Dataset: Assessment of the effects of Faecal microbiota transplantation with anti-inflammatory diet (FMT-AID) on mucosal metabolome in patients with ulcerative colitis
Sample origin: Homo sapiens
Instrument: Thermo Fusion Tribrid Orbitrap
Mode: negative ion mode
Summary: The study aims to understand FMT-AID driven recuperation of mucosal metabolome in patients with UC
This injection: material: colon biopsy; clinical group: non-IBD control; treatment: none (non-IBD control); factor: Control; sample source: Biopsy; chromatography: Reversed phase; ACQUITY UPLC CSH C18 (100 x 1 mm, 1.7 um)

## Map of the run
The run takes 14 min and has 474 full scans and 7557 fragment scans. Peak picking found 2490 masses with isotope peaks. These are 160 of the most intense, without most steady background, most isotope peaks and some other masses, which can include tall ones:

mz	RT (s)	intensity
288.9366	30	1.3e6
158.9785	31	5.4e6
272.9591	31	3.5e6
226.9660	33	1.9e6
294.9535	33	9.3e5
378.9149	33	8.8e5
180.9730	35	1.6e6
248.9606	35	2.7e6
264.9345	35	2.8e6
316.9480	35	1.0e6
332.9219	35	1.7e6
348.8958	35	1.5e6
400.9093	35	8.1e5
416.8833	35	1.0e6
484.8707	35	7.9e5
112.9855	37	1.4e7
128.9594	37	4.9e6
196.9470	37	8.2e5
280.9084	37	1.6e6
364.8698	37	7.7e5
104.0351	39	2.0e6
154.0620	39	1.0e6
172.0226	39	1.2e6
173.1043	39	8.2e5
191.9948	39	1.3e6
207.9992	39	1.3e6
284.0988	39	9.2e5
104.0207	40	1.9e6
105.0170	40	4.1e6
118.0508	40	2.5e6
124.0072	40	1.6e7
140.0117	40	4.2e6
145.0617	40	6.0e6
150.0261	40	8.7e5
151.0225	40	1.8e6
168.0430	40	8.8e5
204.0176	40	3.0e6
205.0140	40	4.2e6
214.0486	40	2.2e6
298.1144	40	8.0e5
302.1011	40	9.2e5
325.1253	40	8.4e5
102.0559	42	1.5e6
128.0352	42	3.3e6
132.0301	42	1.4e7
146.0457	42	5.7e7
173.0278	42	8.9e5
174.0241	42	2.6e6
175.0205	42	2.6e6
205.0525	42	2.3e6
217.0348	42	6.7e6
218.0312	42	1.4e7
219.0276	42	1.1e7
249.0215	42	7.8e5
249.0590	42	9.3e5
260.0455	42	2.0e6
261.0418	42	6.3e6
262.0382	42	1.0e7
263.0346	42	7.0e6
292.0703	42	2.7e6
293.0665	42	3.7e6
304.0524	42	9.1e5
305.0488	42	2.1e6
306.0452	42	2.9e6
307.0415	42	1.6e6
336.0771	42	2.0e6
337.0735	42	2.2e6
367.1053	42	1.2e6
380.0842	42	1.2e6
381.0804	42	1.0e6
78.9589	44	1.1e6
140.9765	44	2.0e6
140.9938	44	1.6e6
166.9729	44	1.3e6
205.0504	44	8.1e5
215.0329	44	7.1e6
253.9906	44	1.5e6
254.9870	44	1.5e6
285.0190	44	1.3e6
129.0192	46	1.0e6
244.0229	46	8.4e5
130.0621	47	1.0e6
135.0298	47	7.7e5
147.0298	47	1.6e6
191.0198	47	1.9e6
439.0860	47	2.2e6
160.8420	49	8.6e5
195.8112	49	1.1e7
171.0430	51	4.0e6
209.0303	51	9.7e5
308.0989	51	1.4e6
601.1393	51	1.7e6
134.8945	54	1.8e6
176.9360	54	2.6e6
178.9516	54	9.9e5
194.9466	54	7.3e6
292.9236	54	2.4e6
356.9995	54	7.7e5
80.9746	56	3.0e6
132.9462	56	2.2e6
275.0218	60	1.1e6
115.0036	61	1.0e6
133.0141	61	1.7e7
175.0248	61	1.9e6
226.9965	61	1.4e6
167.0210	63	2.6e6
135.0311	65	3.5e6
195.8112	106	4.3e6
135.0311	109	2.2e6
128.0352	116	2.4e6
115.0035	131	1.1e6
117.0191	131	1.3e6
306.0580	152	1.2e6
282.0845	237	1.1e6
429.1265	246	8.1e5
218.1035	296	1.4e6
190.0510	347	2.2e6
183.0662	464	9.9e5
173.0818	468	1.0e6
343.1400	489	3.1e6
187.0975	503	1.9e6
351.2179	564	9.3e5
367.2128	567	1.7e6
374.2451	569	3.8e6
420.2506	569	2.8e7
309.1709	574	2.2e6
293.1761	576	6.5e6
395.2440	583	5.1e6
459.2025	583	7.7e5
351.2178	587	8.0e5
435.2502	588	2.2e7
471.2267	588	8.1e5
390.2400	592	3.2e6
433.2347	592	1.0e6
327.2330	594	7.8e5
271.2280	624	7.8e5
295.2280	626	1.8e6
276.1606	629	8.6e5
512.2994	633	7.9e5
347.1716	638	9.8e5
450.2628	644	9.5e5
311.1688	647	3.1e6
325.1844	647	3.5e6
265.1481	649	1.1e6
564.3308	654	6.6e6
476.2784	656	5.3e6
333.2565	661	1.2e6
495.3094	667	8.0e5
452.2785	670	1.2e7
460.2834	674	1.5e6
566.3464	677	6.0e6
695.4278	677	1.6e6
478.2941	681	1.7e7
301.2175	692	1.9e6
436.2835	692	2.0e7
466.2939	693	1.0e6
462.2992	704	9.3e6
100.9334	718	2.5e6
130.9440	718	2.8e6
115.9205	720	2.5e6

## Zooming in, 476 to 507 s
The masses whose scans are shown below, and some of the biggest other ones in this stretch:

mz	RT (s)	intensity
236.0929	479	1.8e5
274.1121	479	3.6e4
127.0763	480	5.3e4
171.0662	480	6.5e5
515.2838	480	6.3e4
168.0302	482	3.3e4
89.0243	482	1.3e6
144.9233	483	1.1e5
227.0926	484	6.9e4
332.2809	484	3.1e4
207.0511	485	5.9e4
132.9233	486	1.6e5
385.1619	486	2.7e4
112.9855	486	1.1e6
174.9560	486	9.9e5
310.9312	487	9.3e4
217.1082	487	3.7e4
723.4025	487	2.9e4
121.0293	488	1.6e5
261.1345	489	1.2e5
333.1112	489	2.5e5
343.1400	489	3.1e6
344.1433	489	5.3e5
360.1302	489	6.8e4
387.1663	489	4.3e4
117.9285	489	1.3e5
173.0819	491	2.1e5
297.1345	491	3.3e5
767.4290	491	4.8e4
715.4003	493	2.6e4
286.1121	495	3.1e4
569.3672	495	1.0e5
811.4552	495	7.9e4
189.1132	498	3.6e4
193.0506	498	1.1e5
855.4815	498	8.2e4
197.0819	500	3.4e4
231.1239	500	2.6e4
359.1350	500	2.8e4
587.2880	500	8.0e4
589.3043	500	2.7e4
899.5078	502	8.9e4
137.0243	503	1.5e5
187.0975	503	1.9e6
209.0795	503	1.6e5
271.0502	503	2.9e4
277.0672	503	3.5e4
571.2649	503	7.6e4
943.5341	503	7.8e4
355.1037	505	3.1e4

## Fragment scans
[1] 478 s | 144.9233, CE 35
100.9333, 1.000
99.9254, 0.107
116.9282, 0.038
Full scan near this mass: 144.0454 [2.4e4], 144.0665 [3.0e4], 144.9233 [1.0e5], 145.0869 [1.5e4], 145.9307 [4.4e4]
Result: Likely inorganic or metal-containing ion.

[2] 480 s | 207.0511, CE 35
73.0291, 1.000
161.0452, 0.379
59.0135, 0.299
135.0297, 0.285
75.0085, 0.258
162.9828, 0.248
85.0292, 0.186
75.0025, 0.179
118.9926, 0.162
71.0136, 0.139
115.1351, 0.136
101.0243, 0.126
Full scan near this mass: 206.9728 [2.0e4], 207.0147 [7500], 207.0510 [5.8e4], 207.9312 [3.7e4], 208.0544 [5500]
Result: The ion is C7H11O7-.
Assigned peaks:
- 161.0452 C6H9O5- loss of CH2O2
- 135.0297 C4H7O5- loss of C3H4O2
- 101.0243 C4H5O3-
- 85.0292 C4H5O2-
- 75.0085 C2H3O3-
- 73.0291 C3H5O2-
- 71.0136 C3H3O2-
- 59.0135 C2H3O2-

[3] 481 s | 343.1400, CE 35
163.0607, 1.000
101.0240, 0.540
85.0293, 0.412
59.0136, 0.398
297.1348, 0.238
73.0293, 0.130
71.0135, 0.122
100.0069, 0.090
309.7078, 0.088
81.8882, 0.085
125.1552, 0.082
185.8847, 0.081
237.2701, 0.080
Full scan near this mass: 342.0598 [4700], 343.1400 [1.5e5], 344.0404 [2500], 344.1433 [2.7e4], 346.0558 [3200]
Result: The ion is C16H23O8-.
Assigned peaks:
- 163.0607 C6H11O5-
- 101.0240 C4H5O3-
- 85.0293 C4H5O2-
- 73.0293 C3H5O2-
- 71.0135 C3H3O2-
- 59.0136 C2H3O2-

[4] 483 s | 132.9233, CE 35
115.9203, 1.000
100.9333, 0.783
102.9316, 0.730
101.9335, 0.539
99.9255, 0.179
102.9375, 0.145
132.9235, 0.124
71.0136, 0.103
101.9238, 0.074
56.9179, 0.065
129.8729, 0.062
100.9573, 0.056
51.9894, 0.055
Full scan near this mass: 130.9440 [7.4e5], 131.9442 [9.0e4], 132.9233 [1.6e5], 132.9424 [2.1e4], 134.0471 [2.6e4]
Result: Likely inorganic or metal-containing ion.

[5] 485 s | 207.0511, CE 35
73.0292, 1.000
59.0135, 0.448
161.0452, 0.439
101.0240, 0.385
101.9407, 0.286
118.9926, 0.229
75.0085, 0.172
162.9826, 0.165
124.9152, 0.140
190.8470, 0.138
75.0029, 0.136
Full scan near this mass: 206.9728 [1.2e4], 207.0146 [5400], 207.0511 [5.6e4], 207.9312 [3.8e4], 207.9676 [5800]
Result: The ion is C7H11O7-.
Assigned peaks:
- 161.0452 C6H9O5- loss of CH2O2
- 101.0240 C4H5O3-
- 75.0085 C2H3O3-
- 73.0292 C3H5O2-
- 59.0135 C2H3O2-

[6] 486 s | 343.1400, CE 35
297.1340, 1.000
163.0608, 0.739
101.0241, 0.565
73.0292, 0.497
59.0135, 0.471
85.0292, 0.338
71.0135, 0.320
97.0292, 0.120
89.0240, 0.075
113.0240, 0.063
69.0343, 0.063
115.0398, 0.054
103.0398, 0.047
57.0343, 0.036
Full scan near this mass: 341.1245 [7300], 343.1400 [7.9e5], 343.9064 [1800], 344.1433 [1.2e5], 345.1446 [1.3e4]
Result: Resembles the [M+HCOO]- spectrum of 2-Phenylethyl D-rutinoside (CC1OC(OCC2OC(OCCc3ccccc3)C(O)C(O)C2O)C(O)C(O)C1O, m/z 475.1821); the precursor differs by -C5H8O4. Likely C15H22O6, observed as [M+HCOO]-. The link is tentative.
Assigned peaks:
- 297.1340 C15H21O6- loss of CH2O2
- 163.0608 C6H11O5-
- 115.0398 C5H7O3-
- 113.0240 C5H5O3-
- 103.0398 C4H7O3-
- 101.0241 C4H5O3-
- 89.0240 C3H5O3-
- 85.0292 C4H5O2-
- 73.0292 C3H5O2-
- 71.0135 C3H3O2-
- 69.0343 C4H5O-
- 59.0135 C2H3O2-
- 57.0343 C3H5O-

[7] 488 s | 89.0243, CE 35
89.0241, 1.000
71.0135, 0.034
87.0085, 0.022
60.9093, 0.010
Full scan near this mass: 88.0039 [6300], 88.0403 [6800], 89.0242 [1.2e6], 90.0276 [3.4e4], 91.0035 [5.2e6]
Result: C3H5O3-; most likely C3H6O3 as [M-H]-. No structure assigned.
Possible structures for C3H6O3 [M-H]- (probability):
- Lactic acid, CC(O)C(=O)O, p=0.49
- Dihydroxyacetone, O=C(CO)CO, p=0.08
- none of these, p=0.43
Assigned peaks:
- 89.0241 precursor
- 71.0135 C3H3O2- loss of H2O

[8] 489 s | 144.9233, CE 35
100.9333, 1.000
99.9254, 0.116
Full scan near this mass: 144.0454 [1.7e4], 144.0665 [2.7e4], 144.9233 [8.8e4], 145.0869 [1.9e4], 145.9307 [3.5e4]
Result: Likely inorganic or metal-containing ion.

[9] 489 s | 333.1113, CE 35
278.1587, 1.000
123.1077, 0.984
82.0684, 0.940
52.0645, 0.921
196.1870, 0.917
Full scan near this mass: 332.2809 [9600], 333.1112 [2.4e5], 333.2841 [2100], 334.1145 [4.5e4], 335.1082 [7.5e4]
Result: Comes out with scan 6, and together they fit one molecule, C15H22O6, as [M+HCOO]- there and [M+Cl]- here. So this ion is probably C15H22ClO6-.

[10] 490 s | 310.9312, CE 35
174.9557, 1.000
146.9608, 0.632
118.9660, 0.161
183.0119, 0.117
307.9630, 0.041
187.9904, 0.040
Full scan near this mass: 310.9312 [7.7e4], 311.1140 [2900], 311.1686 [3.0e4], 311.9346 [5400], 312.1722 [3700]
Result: Likely inorganic or metal-containing ion.

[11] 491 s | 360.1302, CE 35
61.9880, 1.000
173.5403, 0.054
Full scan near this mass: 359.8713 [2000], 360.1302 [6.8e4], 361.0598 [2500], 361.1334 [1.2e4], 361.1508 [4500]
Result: Appears at about the same time as scan 6, and together they fit one molecule, C15H22O6, as [M+HCOO]- there and [M+NO3]- here. So this ion is probably C15H22NO9-.

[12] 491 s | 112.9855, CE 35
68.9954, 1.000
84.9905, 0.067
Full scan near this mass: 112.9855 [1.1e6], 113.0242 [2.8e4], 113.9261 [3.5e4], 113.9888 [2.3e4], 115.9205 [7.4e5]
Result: Likely Trifluoroacetic acid, O=C(O)C(F)(F)F (C2HF3O2, [M-H]-).
Possible structures for C2HF3O2 [M-H]- (probability):
- Trifluoroacetic acid, O=C(O)C(F)(F)F, p=0.81
- none of these, p=0.19
Assigned peaks:
- 84.9905 CF3O- loss of CO
- 68.9954 CF3- loss of CO2

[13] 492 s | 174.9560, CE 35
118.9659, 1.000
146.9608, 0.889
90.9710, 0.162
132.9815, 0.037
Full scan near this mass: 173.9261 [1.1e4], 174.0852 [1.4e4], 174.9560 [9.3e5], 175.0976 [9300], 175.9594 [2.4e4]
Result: Probably not a sample metabolite as such: calcium adduct ion, CaC3H3O6-.

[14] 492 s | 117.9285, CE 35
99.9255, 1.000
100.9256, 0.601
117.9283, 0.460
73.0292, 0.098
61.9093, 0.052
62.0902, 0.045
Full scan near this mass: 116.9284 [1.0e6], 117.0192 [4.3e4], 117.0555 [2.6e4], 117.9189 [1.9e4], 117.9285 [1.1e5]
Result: Likely inorganic or metal-containing ion.

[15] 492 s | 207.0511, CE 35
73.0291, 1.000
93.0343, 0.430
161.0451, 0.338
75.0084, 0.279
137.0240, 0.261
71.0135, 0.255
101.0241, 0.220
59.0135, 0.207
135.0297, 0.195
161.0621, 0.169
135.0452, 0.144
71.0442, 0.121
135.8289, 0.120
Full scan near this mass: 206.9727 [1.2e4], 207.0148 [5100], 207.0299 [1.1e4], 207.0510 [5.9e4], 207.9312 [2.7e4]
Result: The ion is C7H11O7-.
Assigned peaks:
- 161.0451 C6H9O5- loss of CH2O2
- 135.0297 C4H7O5- loss of C3H4O2
- 101.0241 C4H5O3-
- 93.0343 C6H5O-
- 75.0084 C2H3O3-
- 73.0291 C3H5O2-
- 71.0135 C3H3O2-
- 59.0135 C2H3O2-

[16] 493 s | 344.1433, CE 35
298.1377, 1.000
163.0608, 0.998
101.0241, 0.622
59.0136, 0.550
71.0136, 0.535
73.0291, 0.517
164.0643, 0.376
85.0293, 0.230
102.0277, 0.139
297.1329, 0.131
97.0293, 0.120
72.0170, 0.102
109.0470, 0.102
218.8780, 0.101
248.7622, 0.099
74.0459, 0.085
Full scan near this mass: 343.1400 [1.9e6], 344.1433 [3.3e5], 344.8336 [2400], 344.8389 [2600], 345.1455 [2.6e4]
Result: The ion is C16H23O8-. The selected precursor is its M+1 isotope peak.

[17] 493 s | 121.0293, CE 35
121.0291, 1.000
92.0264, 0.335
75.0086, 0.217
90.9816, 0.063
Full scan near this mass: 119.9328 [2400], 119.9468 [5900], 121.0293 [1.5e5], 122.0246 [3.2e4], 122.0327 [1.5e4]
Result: Best ion formula, uncertain: C7H5O2-.
Possible structures for C7H6O2 [M-H]- (probability):
- 4-hydroxybenzaldehyde, O=Cc1ccc(O)cc1, p=0.18
- none of these, p=0.82
Assigned peaks:
- 121.0291 precursor
- 92.0264 C6H4O-•

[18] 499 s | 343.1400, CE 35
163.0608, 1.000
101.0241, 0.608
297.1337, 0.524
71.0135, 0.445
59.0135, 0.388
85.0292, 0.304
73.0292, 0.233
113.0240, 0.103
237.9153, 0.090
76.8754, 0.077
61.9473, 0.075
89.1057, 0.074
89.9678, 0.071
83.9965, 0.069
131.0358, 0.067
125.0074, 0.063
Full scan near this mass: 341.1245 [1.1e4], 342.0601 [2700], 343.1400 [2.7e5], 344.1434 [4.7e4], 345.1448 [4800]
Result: The ion is C16H23O8-.
Assigned peaks:
- 297.1337 C15H21O6- loss of CH2O2
- 163.0608 C6H11O5-
- 113.0240 C5H5O3-
- 101.0241 C4H5O3-
- 85.0292 C4H5O2-
- 73.0292 C3H5O2-
- 71.0135 C3H3O2-
- 59.0135 C2H3O2-

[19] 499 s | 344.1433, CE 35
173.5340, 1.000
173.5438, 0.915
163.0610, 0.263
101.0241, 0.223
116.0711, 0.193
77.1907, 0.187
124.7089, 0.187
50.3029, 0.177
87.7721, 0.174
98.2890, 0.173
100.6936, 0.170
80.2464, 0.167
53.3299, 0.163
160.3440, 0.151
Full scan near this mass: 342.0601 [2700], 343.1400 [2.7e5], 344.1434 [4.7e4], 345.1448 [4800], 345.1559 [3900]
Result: The ion is C16H23O8-. The selected precursor is its M+1 isotope peak.

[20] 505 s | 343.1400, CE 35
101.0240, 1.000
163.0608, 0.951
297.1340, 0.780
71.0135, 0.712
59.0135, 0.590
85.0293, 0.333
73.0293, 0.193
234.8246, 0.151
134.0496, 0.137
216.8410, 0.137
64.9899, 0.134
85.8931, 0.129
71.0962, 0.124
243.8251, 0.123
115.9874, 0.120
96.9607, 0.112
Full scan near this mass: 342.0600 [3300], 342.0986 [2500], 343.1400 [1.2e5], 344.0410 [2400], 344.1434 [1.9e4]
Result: The ion is C16H23O8-.
Assigned peaks:
- 297.1340 C15H21O6- loss of CH2O2
- 163.0608 C6H11O5-
- 101.0240 C4H5O3-
- 85.0293 C4H5O2-
- 73.0293 C3H5O2-
- 71.0135 C3H3O2-
- 59.0135 C2H3O2-

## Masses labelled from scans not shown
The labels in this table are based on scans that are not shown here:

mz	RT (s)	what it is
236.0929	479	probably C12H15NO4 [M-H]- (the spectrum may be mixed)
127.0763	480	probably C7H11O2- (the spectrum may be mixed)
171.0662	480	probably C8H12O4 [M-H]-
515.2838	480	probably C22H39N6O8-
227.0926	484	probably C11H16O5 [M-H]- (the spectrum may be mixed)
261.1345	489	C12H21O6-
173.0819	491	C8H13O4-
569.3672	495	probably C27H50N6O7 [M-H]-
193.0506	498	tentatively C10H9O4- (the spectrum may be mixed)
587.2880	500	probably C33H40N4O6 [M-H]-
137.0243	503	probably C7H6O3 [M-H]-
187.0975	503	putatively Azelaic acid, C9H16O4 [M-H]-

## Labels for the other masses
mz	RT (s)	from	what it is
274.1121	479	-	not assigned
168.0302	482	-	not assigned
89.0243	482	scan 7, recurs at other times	probably C3H6O3 [M-H]- (perhaps background, or a peak's tail)
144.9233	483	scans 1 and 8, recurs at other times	probably an inorganic or metal-containing ion (perhaps background, or a peak's tail)
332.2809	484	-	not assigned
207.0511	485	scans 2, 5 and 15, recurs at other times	C7H11O7- (perhaps background, or a peak's tail)
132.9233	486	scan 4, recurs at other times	probably an inorganic or metal-containing ion (perhaps background, or a peak's tail)
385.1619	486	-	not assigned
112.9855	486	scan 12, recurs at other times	likely Trifluoroacetic acid, C2HF3O2 [M-H]-, usually a lab contaminant (perhaps background, or a peak's tail)
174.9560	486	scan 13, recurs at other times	probably a calcium adduct ion (perhaps background, or a peak's tail)
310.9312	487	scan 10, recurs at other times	probably an inorganic or metal-containing ion (perhaps background, or a peak's tail)
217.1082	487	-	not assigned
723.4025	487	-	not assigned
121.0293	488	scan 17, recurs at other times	tentatively C7H5O2- (perhaps background, or a peak's tail)
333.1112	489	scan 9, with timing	probably [M+Cl]- of the molecule that gives 343.1400 (C15H22O6)
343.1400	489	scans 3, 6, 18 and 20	probably C15H22O6 [M+HCOO]-
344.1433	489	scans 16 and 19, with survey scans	probably an isotope peak of 343.1400
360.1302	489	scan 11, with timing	probably [M+NO3]- of the molecule that gives 343.1400 (C15H22O6)
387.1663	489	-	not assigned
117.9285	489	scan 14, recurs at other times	probably an inorganic or metal-containing ion (perhaps background, or a peak's tail)
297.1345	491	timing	probably [M-H]- of the molecule that gives 343.1400 (C15H22O6)
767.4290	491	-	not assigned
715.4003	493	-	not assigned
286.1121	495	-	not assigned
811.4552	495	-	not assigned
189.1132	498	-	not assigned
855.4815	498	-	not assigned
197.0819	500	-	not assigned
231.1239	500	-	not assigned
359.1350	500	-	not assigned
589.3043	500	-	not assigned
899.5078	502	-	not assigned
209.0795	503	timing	probably [M+Na-2H]- of the molecule that gives 187.0975 (putatively Azelaic acid)
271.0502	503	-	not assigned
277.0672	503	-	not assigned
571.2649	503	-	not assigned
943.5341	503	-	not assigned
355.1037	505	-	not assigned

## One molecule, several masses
- At 489 s, 4 masses probably come from one molecule, C15H22O6: 343.1400 [M+HCOO]-, 297.1345 [M-H]-, 333.1112 [M+Cl]- and 360.1302 [M+NO3]-.
- At 503 s, 2 masses probably come from one molecule, putatively Azelaic acid (C9H16O4): 187.0975 [M-H]- and 209.0795 [M+Na-2H]-.